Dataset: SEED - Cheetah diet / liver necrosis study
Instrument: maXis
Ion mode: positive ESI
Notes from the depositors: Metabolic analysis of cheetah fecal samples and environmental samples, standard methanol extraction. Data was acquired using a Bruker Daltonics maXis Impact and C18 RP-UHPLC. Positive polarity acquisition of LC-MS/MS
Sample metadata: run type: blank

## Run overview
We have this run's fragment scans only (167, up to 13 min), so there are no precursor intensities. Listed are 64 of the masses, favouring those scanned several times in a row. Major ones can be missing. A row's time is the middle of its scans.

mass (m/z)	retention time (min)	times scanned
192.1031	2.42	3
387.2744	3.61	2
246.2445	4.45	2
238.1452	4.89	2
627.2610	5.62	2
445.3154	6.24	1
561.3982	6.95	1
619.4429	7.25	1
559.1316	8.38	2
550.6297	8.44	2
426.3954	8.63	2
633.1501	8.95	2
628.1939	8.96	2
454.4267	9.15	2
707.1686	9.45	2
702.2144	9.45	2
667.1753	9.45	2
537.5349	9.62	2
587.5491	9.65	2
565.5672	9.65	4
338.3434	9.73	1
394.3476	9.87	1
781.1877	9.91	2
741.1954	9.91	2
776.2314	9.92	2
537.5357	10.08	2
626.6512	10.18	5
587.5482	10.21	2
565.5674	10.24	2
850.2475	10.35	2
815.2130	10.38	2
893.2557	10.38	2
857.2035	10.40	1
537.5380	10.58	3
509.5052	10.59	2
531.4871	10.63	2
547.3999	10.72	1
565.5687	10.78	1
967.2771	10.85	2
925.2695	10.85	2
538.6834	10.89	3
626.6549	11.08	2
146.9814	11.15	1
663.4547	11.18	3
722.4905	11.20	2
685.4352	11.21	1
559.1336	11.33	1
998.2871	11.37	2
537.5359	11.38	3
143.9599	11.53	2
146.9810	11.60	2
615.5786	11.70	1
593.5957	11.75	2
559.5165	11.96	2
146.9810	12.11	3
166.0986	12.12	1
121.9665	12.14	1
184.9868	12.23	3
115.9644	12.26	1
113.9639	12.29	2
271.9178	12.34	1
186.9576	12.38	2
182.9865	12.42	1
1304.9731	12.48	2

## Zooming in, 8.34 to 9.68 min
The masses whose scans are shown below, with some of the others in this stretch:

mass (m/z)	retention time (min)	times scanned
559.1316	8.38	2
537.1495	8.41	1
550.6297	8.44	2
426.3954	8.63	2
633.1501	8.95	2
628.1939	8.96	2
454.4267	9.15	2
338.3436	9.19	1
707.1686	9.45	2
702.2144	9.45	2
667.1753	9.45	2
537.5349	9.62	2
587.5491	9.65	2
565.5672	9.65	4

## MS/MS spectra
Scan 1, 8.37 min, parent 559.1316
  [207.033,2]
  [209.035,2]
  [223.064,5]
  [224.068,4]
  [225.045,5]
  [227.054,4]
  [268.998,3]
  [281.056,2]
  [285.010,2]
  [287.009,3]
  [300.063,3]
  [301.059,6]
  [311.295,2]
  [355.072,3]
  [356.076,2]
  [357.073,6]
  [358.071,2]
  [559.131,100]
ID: Reads as siloxane background ion. A better scan would help confirm this.

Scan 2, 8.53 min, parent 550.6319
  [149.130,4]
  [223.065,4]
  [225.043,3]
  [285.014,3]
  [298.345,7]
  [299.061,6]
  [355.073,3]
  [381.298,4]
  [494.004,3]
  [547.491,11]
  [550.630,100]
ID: Reads as siloxane background ion.

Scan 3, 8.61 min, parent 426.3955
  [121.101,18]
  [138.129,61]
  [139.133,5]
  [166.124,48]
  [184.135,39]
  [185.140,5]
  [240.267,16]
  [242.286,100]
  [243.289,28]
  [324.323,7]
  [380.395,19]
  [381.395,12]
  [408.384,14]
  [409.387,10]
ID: Neutral losses: H2O to 408.384.

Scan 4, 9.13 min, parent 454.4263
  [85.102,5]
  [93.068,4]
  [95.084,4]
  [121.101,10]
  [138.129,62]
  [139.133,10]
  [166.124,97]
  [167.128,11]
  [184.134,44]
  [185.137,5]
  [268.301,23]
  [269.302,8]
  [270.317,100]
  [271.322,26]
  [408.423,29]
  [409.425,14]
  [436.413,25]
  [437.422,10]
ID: Composition C28H56NO3+; not identified further. A better scan would help confirm this.

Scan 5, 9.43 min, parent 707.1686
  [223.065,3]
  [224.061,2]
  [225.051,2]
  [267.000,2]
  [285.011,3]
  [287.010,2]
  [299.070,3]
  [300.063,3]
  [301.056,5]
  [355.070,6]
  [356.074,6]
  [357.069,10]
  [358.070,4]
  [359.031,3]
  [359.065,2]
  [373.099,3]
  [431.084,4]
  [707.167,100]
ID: Reads as siloxane background ion. A better scan would help confirm this.

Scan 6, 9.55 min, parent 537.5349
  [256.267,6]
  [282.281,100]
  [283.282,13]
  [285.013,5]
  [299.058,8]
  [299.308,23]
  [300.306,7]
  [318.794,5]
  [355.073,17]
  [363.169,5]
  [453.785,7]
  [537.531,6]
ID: Tentatively N-[2-(hexadecanoylamino)ethyl]hexadecanamide, CCCCCCCCCCCCCCCC(=O)NCCNC(=O)CCCCCCCCCCCCCCC or a related isomer (C34H68N2O2, [M+H]+). Likely class: Fatty Acyls.
Fragment ions: 282.281 = C18H36NO+ | 537.531 = C34H69N2O2+ precursor

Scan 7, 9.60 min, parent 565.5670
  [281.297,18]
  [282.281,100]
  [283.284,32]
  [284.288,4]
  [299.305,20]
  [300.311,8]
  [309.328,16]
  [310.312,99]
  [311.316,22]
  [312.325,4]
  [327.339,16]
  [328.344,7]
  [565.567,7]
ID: Likely N-[2-(hexadecanoylamino)ethyl]octadecanamide, CCCCCCCCCCCCCCCCCC(=O)NCCNC(=O)CCCCCCCCCCCCCCC or a close isomer (C36H72N2O2, [M+H]+). Likely class: Fatty Acyls.
Fragment ions: 281.297 = C18H37N2+ | 282.281 = C18H36NO+ | 299.305 = C18H39N2O+ | 309.328 = C20H41N2+ | 310.312 = C20H40NO+ | 565.567 = C36H73N2O2+ precursor

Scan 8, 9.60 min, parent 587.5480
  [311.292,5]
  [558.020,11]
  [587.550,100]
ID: Appears at about the same time as scan 7, and the two masses fit one molecule, C36H72N2O2, as [M+H]+ there and [M+Na]+ here. So this ion is probably C36H72N2NaO2+.

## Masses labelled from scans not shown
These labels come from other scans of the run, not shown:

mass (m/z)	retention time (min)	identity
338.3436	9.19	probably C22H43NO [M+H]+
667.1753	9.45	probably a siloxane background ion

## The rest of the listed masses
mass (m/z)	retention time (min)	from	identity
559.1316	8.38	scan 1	probably a siloxane background ion
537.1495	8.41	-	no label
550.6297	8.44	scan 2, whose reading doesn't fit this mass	no label
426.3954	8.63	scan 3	no label
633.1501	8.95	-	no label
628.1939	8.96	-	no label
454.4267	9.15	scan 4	probably C28H56NO3+
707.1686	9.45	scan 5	probably a siloxane background ion
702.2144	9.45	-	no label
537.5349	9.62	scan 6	tentatively N-[2-(hexadecanoylamino)ethyl]hexadecanamide or an isomer, C34H68N2O2 [M+H]+, usually a lab contaminant
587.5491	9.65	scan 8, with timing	probably [M+Na]+ of the molecule that gives 565.5672 (likely N-[2-(hexadecanoylamino)ethyl]octadecanamide or an isomer), usually a lab contaminant
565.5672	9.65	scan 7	likely N-[2-(hexadecanoylamino)ethyl]octadecanamide or an isomer, C36H72N2O2 [M+H]+, usually a lab contaminant

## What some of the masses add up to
- At 9.65 min, 2 masses probably come from one molecule, likely N-[2-(hexadecanoylamino)ethyl]octadecanamide or an isomer (C36H72N2O2), usually a lab contaminant: 565.5672 [M+H]+ and 587.5491 [M+Na]+.